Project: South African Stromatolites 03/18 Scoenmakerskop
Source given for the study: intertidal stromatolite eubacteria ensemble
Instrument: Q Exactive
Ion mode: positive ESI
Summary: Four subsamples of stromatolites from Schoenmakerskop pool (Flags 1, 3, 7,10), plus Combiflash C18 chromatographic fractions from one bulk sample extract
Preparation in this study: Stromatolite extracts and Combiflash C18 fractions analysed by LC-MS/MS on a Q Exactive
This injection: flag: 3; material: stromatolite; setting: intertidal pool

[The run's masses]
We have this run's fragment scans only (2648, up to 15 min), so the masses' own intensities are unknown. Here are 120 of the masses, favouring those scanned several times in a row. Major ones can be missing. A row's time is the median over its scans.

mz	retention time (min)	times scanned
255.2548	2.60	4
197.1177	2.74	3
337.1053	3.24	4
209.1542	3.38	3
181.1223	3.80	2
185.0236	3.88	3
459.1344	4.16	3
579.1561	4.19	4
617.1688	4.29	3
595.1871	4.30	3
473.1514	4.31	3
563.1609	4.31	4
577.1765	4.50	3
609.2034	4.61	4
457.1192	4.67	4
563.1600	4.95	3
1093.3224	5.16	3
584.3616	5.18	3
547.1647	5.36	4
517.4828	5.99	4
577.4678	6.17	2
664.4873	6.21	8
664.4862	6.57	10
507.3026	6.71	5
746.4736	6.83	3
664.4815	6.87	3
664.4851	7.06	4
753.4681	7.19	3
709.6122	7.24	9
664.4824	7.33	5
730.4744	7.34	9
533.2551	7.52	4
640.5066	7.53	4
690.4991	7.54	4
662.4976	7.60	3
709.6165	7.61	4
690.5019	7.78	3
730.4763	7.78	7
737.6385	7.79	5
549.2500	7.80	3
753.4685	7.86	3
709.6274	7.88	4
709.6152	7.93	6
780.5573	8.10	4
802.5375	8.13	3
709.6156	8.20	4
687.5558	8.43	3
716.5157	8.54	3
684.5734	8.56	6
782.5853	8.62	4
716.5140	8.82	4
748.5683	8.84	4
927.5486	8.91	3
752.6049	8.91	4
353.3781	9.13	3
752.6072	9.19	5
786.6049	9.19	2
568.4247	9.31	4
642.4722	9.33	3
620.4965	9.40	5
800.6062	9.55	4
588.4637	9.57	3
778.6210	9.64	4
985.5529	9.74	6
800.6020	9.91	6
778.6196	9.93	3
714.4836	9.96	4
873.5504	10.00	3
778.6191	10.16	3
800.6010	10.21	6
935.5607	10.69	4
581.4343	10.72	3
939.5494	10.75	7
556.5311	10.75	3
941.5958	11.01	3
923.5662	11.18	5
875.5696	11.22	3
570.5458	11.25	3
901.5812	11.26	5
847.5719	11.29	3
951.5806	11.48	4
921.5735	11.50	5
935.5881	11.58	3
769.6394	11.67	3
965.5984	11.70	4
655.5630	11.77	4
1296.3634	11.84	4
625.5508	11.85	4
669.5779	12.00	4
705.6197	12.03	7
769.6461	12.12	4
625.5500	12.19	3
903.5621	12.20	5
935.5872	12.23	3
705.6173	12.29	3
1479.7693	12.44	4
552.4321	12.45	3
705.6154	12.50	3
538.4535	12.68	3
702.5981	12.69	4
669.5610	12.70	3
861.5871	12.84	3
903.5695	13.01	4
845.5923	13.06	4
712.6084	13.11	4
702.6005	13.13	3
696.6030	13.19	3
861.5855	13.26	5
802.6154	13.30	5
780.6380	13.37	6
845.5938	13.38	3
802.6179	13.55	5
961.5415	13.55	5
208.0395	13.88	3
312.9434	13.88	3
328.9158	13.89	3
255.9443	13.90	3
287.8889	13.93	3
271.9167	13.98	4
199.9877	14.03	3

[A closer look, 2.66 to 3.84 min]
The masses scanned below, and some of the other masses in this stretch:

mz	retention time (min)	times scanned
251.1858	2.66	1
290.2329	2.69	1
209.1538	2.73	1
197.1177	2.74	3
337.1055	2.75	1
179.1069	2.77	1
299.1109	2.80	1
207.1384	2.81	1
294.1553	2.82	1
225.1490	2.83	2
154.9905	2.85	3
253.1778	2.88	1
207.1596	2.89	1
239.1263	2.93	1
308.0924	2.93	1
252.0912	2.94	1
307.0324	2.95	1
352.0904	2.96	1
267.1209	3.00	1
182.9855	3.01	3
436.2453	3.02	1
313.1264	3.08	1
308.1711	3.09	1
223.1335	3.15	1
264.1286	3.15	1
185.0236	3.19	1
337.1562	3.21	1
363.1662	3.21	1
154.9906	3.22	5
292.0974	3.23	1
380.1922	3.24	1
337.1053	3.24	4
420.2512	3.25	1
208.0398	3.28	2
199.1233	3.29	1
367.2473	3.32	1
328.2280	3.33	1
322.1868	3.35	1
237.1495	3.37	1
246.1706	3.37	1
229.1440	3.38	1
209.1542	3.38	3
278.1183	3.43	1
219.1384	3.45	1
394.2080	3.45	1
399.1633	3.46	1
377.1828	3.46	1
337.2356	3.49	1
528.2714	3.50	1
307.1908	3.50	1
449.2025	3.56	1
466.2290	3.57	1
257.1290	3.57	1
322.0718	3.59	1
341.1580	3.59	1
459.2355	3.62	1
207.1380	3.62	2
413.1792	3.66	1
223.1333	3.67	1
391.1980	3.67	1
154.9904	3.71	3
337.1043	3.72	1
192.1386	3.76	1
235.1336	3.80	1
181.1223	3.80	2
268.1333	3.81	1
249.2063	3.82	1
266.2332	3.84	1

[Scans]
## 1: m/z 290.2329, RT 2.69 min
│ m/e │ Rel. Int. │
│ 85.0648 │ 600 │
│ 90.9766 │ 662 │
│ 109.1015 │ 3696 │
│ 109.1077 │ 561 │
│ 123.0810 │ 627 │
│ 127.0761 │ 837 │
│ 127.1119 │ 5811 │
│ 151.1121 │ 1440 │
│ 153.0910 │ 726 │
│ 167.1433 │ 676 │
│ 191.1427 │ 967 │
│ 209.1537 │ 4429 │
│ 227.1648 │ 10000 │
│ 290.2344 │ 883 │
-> Tentative composition C15H32NO4+. Confidence 0.85.
Peak formulas, by exact mass:
  85.0648 C5H9O+
  109.1015 C8H13+
  123.0810 C8H11O+
  127.0761 C7H11O2+
  127.1119 C8H15O+
  151.1121 C10H15O+
  153.0910 C9H13O2+
  191.1427 C13H19O+
  209.1537 C13H21O2+
  227.1648 C13H23O3+
  290.2344 precursor

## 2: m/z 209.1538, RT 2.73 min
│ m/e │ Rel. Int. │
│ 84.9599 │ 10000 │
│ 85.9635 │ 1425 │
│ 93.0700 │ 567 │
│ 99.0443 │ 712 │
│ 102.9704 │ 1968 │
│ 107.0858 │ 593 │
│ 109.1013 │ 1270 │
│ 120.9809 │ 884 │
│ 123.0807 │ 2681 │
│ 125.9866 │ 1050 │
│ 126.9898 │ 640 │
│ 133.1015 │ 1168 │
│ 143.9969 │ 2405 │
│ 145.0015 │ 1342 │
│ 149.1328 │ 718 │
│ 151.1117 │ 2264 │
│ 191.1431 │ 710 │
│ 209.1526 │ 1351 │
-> Composition C13H21O2+; not identified further. This ion alone may not settle the call. Much of the strong signal is not assigned to this ion.

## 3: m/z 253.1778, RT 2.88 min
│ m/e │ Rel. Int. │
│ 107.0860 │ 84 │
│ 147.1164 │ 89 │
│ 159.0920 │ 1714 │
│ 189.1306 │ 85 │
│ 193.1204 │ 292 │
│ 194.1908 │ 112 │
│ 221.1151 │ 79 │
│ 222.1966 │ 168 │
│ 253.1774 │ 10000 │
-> By mass alone: 147.1164 C11H15+.

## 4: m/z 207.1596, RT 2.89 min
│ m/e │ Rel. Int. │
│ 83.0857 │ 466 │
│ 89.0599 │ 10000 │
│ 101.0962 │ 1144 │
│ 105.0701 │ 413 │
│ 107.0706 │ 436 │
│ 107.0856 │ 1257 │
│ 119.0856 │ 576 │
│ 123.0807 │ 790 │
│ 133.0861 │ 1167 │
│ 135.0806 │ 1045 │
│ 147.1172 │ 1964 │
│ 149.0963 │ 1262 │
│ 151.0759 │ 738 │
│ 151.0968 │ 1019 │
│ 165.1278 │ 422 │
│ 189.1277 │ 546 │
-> Likely Triethylene glycol monobutyl ether, CCCCOCCOCCOCCO or a close isomer (C10H22O4, [M+H]+). Confidence 0.78. Likely class: Organooxygen compounds.
Peak formulas, by exact mass:
  83.0857 C6H11+
  89.0599 C4H9O2+
  101.0962 C6H13O+
  105.0701 C8H9+
  107.0706 C4H11O3+
  107.0856 C8H11+
  119.0856 C9H11+
  123.0807 C8H11O+
  133.0861 C6H13O3+ loss of C4H10O
  151.0968 C6H15O4+ loss of C4H8
Possible structures for C10H22O4 [M+H]+ (probability):
  0.46 Triethylene glycol monobutyl ether, CCCCOCCOCCOCCO
  0.54 something else

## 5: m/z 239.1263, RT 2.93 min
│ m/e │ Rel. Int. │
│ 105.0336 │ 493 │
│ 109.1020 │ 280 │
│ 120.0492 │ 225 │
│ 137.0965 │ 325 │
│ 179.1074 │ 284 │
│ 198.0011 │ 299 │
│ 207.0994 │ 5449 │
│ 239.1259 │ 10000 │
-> Mass differences fit CH4O to 207.0994. By mass alone: 109.1020 C8H13+.

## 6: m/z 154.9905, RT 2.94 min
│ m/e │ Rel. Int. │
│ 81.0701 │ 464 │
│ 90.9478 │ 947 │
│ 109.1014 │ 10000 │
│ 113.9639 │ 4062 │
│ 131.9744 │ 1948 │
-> Likely iron adduct ion: FeC4H7N2O+. A better scan would help confirm this. Confidence 0.90.

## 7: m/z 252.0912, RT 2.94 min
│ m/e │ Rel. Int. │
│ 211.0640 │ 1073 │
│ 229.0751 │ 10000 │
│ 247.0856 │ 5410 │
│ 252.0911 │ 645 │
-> Likely metal adduct ion. Confidence 0.65.

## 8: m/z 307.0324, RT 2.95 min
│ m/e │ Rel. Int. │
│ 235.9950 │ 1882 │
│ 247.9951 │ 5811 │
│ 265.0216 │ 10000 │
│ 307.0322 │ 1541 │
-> Tentative composition C12H11N4O2S2+. Confidence 0.54.
Peak formulas, by exact mass:
  235.9950 C9H6N3OS2+ loss of C3H5NO
  247.9951 C10H6N3OS2+ loss of C2H5NO
  265.0216 C10H9N4OS2+ loss of C2H2O
  307.0322 precursor

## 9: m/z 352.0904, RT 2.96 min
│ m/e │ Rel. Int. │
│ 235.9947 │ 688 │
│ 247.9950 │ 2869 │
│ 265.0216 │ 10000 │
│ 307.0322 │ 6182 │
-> Mass differences fit C2H7N to 307.0322. Ranked ion formulas (unconfirmed): C11H19N3O8P+, score 0.43.

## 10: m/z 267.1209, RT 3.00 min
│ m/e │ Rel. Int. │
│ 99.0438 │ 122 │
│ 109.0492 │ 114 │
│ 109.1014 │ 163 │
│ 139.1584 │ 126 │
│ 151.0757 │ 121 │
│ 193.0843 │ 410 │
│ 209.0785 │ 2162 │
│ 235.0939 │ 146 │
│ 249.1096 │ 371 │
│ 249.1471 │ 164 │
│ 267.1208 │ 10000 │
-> C12H20NaO5+; most likely C12H20O5 as [M+Na]+. No structure assigned. Confidence 0.88.
Peak formulas, by exact mass:
  99.0438 C5H7O2+
  109.0492 C3H9O4+
  109.1014 C8H13+
  151.0757 C9H11O2+
  193.0843 C9H14NaO3+ loss of C3H6O2
  209.0785 C9H14NaO4+ loss of C3H6O
  235.0939 C11H16NaO4+ loss of CH4O
  249.1096 C12H18NaO4+ loss of H2O
  267.1208 precursor

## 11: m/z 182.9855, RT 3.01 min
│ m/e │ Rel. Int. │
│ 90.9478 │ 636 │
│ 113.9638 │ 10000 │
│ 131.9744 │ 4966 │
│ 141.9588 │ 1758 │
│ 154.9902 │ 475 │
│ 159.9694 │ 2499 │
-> Likely inorganic or metal-containing ion. Confidence 0.80.

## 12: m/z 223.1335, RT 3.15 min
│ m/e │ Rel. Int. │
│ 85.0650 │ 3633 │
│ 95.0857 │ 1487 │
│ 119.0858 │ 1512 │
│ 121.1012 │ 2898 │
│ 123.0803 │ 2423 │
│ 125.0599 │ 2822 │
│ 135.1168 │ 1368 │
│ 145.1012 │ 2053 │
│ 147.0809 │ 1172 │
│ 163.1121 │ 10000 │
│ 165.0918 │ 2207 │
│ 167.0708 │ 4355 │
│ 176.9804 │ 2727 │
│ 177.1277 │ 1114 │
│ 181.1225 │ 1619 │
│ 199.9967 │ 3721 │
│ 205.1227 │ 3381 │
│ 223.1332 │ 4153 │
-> C13H19O3+; most likely C13H18O3 as [M+H]+. No structure assigned. Confidence 0.84.
Peak formulas, by exact mass:
  85.0650 C5H9O+
  95.0857 C7H11+
  119.0858 C9H11+
  121.1012 C9H13+
  123.0803 C8H11O+
  125.0599 C7H9O2+ loss of C6H10O
  135.1168 C10H15+ loss of C3H4O3
  145.1012 C11H13+ loss of C2H6O3
  147.0809 C10H11O+ loss of C3H8O2
  163.1121 C11H15O+ loss of C2H4O2
  165.0918 C10H13O2+ loss of C3H6O
  167.0708 C9H11O3+ loss of C4H8
  177.1277 C12H17O+ loss of CH2O2
  181.1225 C11H17O2+ loss of C2H2O
  205.1227 C13H17O2+ loss of H2O
  223.1332 precursor
Possible structures for C13H18O3 [M+H]+ (probability):
  0.13 CC(=O)C=CC12OC1(C)CC(=O)CC2(C)C (in silico)
  0.04 CC(=O)C=CC1(C(C)=O)C(=O)CCC1(C)C
  0.83 something else

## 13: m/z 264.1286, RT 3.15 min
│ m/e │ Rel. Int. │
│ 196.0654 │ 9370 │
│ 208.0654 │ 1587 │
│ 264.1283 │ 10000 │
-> [M+H]+ of C12H17N5S; a weak lead is CSc1nc(NCC=C(C)C)c2ncn(C)c2n1 or something close to it. Confidence 0.51. Likely class: Imidazopyrimidines.
Peak formulas, by exact mass:
  196.0654 C7H10N5S+ loss of C5H8
  208.0654 C8H10N5S+ loss of C4H8
  264.1283 precursor
Possible structures for C12H17N5S [M+H]+ (probability):
  0.50 CSc1nc(NCC=C(C)C)c2ncn(C)c2n1
  0.09 CSc1nc(NCC=C(C)C)c2c(ncn2C)n1
  0.03 CSc1nc(NCC=C(C)C)c2n[nH]c(C)c2n1
  0.38 something else

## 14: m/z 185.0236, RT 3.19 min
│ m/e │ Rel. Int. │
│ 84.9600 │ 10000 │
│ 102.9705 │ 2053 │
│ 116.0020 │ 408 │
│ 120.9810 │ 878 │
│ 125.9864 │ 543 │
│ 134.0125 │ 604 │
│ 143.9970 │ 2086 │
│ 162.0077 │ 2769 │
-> Likely calcium adduct ion: CaC5H9N2O3+. Confidence 0.93.

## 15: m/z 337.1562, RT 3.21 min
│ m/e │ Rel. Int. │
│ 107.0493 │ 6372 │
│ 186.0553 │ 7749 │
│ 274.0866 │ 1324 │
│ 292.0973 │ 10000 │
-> Mass differences fit C2H7N to 292.0973. Ranked ion formulas (unconfirmed): C20H21N2O3+, score 0.43.

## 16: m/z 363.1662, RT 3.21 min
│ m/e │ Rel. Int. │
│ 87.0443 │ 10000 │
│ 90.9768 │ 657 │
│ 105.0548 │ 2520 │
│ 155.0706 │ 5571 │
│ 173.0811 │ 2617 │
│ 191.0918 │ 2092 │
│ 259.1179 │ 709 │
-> [M+H]+ of C16H26O9; a weak lead is CC(O)CC(=O)OC(C)CC(=O)OC(C)CC(=O)OC(C)CC(=O)O or something close to it. Confidence 0.53. Likely class: Carboxylic acids and derivatives.
Peak formulas, by exact mass:
  87.0443 C4H7O2+
  105.0548 C4H9O3+
  155.0706 C8H11O3+
  173.0811 C8H13O4+
  191.0918 C8H15O5+
  259.1179 C12H19O6+
Possible structures for C16H26O9 [M+H]+ (probability):
  0.38 CC(O)CC(=O)OC(C)CC(=O)OC(C)CC(=O)OC(C)CC(=O)O
  0.62 something else

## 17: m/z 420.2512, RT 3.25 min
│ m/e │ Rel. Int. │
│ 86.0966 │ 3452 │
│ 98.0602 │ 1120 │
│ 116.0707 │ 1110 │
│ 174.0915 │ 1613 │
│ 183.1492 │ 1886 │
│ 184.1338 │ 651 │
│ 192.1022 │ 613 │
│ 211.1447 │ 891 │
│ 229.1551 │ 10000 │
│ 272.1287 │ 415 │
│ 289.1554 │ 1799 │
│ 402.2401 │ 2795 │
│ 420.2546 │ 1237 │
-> C22H34N3O5+; most likely C22H33N3O5 as [M+H]+. No structure assigned. Confidence 0.86.
Peak formulas, by exact mass:
  86.0966 C5H12N+
  98.0602 C5H8NO+
  116.0707 C5H10NO2+
  174.0915 C11H12NO+
  183.1492 C10H19N2O+
  184.1338 C10H18NO2+
  192.1022 C11H14NO2+
  211.1447 C11H19N2O2+
  229.1551 C11H21N2O3+
  272.1287 C16H18NO3+
  289.1554 C16H21N2O3+
  402.2401 C22H32N3O4+ loss of H2O
  420.2546 precursor

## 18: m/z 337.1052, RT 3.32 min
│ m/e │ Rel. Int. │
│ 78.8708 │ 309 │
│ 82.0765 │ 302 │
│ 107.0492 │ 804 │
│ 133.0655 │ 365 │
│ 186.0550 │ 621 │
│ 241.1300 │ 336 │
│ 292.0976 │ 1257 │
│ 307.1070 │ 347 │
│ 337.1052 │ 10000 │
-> Tentative composition C16H13N6O3+. A better scan would help confirm this.

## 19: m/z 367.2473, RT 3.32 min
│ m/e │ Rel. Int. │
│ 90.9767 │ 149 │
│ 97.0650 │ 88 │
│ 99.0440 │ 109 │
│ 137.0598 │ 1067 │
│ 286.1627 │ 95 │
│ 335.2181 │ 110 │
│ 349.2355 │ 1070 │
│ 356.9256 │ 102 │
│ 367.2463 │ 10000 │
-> [M+Na]+ of C19H36O5; a weak lead is bempedoic acid, CC(C)(CCCCCC(O)CCCCCC(C)(C)C(=O)O)C(=O)O or something close to it. Confidence 0.69.
Peak formulas, by exact mass:
  97.0650 C6H9O+
  99.0440 C5H7O2+
  137.0598 C8H9O2+
  335.2181 C18H32NaO4+ loss of CH4O
  349.2355 C19H34NaO4+ loss of H2O
  367.2463 precursor

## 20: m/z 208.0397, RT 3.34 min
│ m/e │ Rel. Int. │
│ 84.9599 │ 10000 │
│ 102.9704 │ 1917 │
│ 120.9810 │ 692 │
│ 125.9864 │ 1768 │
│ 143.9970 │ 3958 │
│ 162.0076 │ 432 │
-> Likely calcium adduct ion: CaC7H10N3O2+. Confidence 0.80.

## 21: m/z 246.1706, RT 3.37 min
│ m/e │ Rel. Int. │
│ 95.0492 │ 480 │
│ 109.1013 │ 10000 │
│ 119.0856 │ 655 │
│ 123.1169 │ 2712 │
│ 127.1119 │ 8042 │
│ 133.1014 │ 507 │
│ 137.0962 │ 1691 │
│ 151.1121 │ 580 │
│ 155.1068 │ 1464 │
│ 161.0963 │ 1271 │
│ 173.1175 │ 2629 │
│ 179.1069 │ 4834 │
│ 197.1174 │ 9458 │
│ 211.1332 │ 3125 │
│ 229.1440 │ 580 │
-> Tentatively the lipid FA 11:2;O2 methyl ester (C12H20O4, [M+NH4]+). Confidence 0.50.
Peak formulas, by exact mass:
  95.0492 C6H7O+
  109.1013 C8H13+
  119.0856 C9H11+
  123.1169 C9H15+
  127.1119 C8H15O+
  133.1014 C10H13+
  137.0962 C9H13O+
  151.1121 C10H15O+
  155.1068 C9H15O2+ loss of C3H9NO2
  161.0963 C11H13O+
  173.1175 C9H17O3+ loss of C3H7NO
  179.1069 C11H15O2+
  197.1174 C11H17O3+
  211.1332 C12H19O3+ loss of H2O + NH3
  229.1440 C12H21O4+ loss of NH3

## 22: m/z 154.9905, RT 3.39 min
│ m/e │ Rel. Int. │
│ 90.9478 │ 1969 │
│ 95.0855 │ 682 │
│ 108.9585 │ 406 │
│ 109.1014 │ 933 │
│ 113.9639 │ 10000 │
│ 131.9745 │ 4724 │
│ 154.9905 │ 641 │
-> Likely iron adduct ion: FeC4H7N2O+. Confidence 0.92.

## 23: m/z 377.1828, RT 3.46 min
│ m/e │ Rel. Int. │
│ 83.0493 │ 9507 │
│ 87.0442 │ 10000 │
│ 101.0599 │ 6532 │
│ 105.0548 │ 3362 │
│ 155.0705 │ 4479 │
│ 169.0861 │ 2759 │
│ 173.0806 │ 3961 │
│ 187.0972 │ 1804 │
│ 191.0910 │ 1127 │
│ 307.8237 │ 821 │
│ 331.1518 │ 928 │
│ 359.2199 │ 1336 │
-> C17H29O9+; most likely C17H28O9 as [M+H]+. No structure assigned. A better scan would help confirm this. Confidence 0.76.
Peak formulas, by exact mass:
  83.0493 C5H7O+
  87.0442 C4H7O2+
  101.0599 C5H9O2+
  105.0548 C4H9O3+
  155.0705 C8H11O3+
  169.0861 C9H13O3+
  173.0806 C8H13O4+
  187.0972 C9H15O4+
  191.0910 C8H15O5+

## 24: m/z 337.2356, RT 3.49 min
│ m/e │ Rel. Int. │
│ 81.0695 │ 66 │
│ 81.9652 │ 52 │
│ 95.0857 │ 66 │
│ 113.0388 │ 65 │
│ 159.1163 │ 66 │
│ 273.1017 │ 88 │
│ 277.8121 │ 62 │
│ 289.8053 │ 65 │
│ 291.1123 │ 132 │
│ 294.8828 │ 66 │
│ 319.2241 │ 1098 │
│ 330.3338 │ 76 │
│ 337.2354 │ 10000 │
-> C18H34NaO4+; most likely C18H34O4 as [M+Na]+. No structure assigned. Confidence 0.89.
Peak formulas, by exact mass:
  81.0695 C6H9+
  95.0857 C7H11+
  159.1163 C12H15+
  319.2241 C18H32NaO3+ loss of H2O
  337.2354 precursor

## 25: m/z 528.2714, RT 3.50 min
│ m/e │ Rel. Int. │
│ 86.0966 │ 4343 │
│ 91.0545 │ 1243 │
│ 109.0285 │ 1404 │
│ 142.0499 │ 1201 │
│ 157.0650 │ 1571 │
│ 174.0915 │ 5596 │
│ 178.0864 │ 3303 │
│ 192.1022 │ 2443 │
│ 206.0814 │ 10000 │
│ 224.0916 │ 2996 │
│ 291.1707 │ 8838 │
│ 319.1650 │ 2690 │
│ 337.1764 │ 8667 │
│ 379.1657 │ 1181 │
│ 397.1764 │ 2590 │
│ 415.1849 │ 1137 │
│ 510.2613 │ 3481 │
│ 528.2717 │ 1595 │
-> C28H38N3O7+; most likely C28H37N3O7 as [M+H]+. No structure assigned. Confidence 0.86.
Peak formulas, by exact mass:
  86.0966 C5H12N+
  91.0545 C7H7+
  109.0285 C6H5O2+
  142.0499 C6H8NO3+
  157.0650 C11H9O+
  174.0915 C11H12NO+
  178.0864 C10H12NO2+
  192.1022 C11H14NO2+
  206.0814 C11H12NO3+
  224.0916 C11H14NO4+
  291.1707 C16H23N2O3+
  319.1650 C17H23N2O4+
  337.1764 C17H25N2O5+
  379.1657 C22H23N2O4+
  397.1764 C22H25N2O5+
  415.1849 C22H27N2O6+
  510.2613 C28H36N3O6+ loss of H2O
  528.2717 precursor

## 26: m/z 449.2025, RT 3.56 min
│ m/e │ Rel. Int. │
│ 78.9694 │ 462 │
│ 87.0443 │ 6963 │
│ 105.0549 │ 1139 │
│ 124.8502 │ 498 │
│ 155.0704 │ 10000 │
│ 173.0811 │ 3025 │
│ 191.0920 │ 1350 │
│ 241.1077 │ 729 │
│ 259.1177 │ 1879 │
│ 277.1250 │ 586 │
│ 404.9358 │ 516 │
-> [M+H]+ of C20H32O11; a weak lead is CC(O)CC(=O)OC(C)CC(=O)OC(C)CC(=O)OC(C)CC(=O)OC(C)CC(=O)O or something close to it. Confidence 0.52. Likely class: Carboxylic acids and derivatives.
Peak formulas, by exact mass:
  87.0443 C4H7O2+
  105.0549 C4H9O3+
  155.0704 C8H11O3+
  173.0811 C8H13O4+
  191.0920 C8H15O5+
  241.1077 C12H17O5+
  259.1177 C12H19O6+
Possible structures (probability):
  0.39 CC(O)CC(=O)OC(C)CC(=O)OC(C)CC(=O)OC(C)CC(=O)OC(C)CC(=O)O as [M+H]+
  0.06 CC(O)CC(=O)OC(C)CC(=O)OCC(OC(=O)CC(C)OC(=O)CC(C)O)C(O)CO as [M+H-H2O]+
  0.05 CC(O)CC(=O)OC(C)CC(=O)OCC(O)C(O)COC(=O)CC(C)OC(=O)CC(C)O as [M+H-H2O]+
  0.05 CC(O)CC(=O)OC(C)CC(=O)OC(CO)C(CO)OC(=O)CC(C)OC(=O)CC(C)O as [M+H-H2O]+
  0.04 CC(O)CC(=O)OCC(OC(=O)CC(C)O)C(COC(=O)CC(C)O)OC(=O)CC(C)O as [M+H-H2O]+
  0.41 something else

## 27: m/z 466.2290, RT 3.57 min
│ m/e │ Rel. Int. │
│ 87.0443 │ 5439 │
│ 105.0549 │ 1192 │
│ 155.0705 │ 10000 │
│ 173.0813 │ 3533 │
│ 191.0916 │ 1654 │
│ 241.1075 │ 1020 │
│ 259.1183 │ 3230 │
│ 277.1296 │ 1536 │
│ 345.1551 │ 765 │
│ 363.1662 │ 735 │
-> Comes out with scan 26, and together they fit one molecule, C20H32O11, as [M+H]+ there and [M+NH4]+ here. [M+NH4]+ of C20H32O11; a weak lead is CC(O)CC(=O)OC(C)CC(=O)OC(C)CC(=O)OC(C)CC(=O)OC(C)CC(=O)O or something close to it. Confidence 0.53. Likely class: Carboxylic acids and derivatives.
Peak formulas, by exact mass:
  87.0443 C4H7O2+
  105.0549 C4H9O3+
  155.0705 C8H11O3+
  173.0813 C8H13O4+
  191.0916 C8H15O5+
  241.1075 C12H17O5+
  259.1183 C12H19O6+
  277.1296 C12H21O7+
  345.1551 C16H25O8+
  363.1662 C16H27O9+
Possible structures for C20H32O11 [M+NH4]+ (probability):
  0.46 CC(O)CC(=O)OC(C)CC(=O)OC(C)CC(=O)OC(C)CC(=O)OC(C)CC(=O)O
  0.54 something else

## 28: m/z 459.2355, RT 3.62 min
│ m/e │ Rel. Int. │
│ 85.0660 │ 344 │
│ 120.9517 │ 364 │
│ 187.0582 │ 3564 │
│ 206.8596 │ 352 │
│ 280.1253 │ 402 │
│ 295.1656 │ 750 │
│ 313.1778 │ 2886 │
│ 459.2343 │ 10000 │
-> C24H36NaO7+; most likely C24H36O7 as [M+Na]+. No structure assigned. Confidence 0.90.
Peak formulas, by exact mass:
  85.0660 C5H9O+
  187.0582 C6H12NaO5+
  295.1656 C18H24NaO2+
  313.1778 C18H26NaO3+
  459.2343 precursor

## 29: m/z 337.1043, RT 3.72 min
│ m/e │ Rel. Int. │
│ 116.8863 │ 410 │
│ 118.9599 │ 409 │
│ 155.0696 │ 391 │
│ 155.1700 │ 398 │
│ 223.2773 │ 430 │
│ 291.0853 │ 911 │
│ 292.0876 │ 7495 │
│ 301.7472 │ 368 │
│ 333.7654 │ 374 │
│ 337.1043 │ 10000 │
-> Tentative composition C18H18NaO5+. This ion alone may not settle the call.

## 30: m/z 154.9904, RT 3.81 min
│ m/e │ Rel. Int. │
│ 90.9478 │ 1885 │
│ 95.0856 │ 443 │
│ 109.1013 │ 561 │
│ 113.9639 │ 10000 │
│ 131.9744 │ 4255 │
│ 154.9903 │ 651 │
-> Likely iron adduct ion: FeC4H7N2O+. Confidence 0.92.

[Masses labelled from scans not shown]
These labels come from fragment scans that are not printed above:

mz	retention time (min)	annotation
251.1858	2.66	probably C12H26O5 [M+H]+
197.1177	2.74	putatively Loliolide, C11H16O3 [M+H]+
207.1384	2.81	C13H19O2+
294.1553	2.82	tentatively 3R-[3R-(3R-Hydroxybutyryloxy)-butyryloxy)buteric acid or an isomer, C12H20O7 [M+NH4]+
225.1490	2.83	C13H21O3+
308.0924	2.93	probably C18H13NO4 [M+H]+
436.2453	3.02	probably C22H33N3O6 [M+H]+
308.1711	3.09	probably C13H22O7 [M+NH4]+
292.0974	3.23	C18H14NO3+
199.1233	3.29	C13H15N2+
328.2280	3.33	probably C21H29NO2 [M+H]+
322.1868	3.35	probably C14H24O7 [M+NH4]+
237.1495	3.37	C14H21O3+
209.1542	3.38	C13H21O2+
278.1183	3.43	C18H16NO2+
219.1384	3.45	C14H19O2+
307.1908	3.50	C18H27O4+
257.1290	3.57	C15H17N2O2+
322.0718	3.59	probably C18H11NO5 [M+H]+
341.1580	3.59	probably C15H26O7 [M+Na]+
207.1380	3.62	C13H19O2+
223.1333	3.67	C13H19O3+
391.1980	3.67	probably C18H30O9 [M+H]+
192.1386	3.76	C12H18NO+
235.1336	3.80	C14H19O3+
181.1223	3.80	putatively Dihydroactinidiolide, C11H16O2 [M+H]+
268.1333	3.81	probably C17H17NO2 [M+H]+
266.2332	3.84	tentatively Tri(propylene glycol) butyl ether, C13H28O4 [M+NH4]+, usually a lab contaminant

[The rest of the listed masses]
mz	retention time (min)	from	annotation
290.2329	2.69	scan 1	tentatively C15H32NO4+
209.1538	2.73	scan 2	probably C13H21O2+ (the spectrum may be mixed)
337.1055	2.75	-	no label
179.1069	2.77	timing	probably [M+H-H2O]+ of the molecule that gives 197.1177 (putatively Loliolide)
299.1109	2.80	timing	probably [M+Na]+ of the molecule that gives 294.1553 (C12H20O7)
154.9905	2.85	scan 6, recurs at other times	probably an iron adduct ion (perhaps background, or a peak's tail)
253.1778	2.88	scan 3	no label
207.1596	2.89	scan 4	likely Triethylene glycol monobutyl ether or an isomer, C10H22O4 [M+H]+, usually a lab contaminant
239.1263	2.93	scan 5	no label
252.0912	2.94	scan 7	probably a metal adduct ion
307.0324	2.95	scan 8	tentatively C12H11N4O2S2+
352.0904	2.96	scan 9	no label
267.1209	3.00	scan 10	probably C12H20O5 [M+Na]+
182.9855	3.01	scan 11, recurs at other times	probably an inorganic or metal-containing ion (perhaps background, or a peak's tail)
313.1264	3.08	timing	probably [M+Na]+ of the molecule that gives 308.1711 (C13H22O7)
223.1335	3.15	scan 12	probably C13H18O3 [M+H]+
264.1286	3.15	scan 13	tentatively CSc1nc(NCC=C(C)C)c2ncn(C)c2n1 or an isomer, C12H17N5S [M+H]+
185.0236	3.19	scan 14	probably a calcium adduct ion
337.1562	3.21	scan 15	no label
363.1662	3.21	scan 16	tentatively CC(O)CC(=O)OC(C)CC(=O)OC(C)CC(=O)OC(C)CC(=O)O or an isomer, C16H26O9 [M+H]+
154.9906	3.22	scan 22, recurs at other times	probably an iron adduct ion (perhaps background, or a peak's tail)
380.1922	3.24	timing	probably [M+NH4]+ of the molecule that gives 363.1662 (C16H26O9)
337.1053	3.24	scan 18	tentatively C16H13N6O3+
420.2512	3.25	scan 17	probably C22H33N3O5 [M+H]+
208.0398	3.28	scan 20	probably a calcium adduct ion
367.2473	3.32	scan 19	tentatively bempedoic acid or an isomer, C19H36O5 [M+Na]+
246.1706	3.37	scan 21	tentatively FA 11:2;O2 methyl ester, C12H20O4 [M+NH4]+
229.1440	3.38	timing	probably [M+H]+ of the molecule that gives 246.1706 (tentatively FA 11:2;O2 methyl ester)
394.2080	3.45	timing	probably [M+NH4]+ of the molecule that gives 377.1828 (C17H28O9)
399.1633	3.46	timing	probably [M+Na]+ of the molecule that gives 377.1828 (C17H28O9)
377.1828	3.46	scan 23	probably C17H28O9 [M+H]+
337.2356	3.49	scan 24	probably C18H34O4 [M+Na]+
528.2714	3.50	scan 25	probably C28H37N3O7 [M+H]+
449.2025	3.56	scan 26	tentatively CC(O)CC(=O)OC(C)CC(=O)OC(C)CC(=O)OC(C)CC(=O)OC(C)CC(=O)O or an isomer, C20H32O11 [M+H]+
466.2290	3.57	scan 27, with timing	probably [M+NH4]+ of the molecule that gives 449.2025 (C20H32O11)
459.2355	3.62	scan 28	probably C24H36O7 [M+Na]+
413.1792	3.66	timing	probably [M+Na]+ of the molecule that gives 391.1980 (C18H30O9)
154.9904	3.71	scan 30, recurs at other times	probably an iron adduct ion (perhaps background, or a peak's tail)
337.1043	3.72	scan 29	tentatively C18H18NaO5+
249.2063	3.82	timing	probably [M+H]+ of the molecule that gives 266.2332 (tentatively Tri(propylene glycol) butyl ether), usually a lab contaminant

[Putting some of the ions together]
- At 2.74 min, 2 masses probably come from one molecule, putatively Loliolide (C11H16O3): 197.1177 [M+H]+ and 179.1069 [M+H-H2O]+.
- At 2.82 min, 2 masses probably come from one molecule, tentatively 3R-[3R-(3R-Hydroxybutyryloxy)-butyryloxy)buteric acid or an isomer (C12H20O7): 294.1553 [M+NH4]+ and 299.1109 [M+Na]+.
- At 3.09 min, 2 masses probably come from one molecule, C13H22O7: 308.1711 [M+NH4]+ and 313.1264 [M+Na]+.
- At 3.21 min, 2 masses probably come from one molecule, tentatively CC(O)CC(=O)OC(C)CC(=O)OC(C)CC(=O)OC(C)CC(=O)O or an isomer (C16H26O9): 363.1662 [M+H]+ and 380.1922 [M+NH4]+.
- At 3.37 min, 2 masses probably come from one molecule, tentatively FA 11:2;O2 methyl ester (C12H20O4): 246.1706 [M+NH4]+ and 229.1440 [M+H]+.
- At 3.46 min, 3 masses probably come from one molecule, C17H28O9: 377.1828 [M+H]+, 399.1633 [M+Na]+ and 394.2080 [M+NH4]+.
- At 3.56 min, 2 masses probably come from one molecule, tentatively CC(O)CC(=O)OC(C)CC(=O)OC(C)CC(=O)OC(C)CC(=O)OC(C)CC(=O)O or an isomer (C20H32O11): 449.2025 [M+H]+ and 466.2290 [M+NH4]+.
- At 3.67 min, 2 masses probably come from one molecule, C18H30O9: 391.1980 [M+H]+ and 413.1792 [M+Na]+.
- At 3.84 min, 2 masses probably come from one molecule, tentatively Tri(propylene glycol) butyl ether (C13H28O4), usually a lab contaminant: 266.2332 [M+NH4]+ and 249.2063 [M+H]+.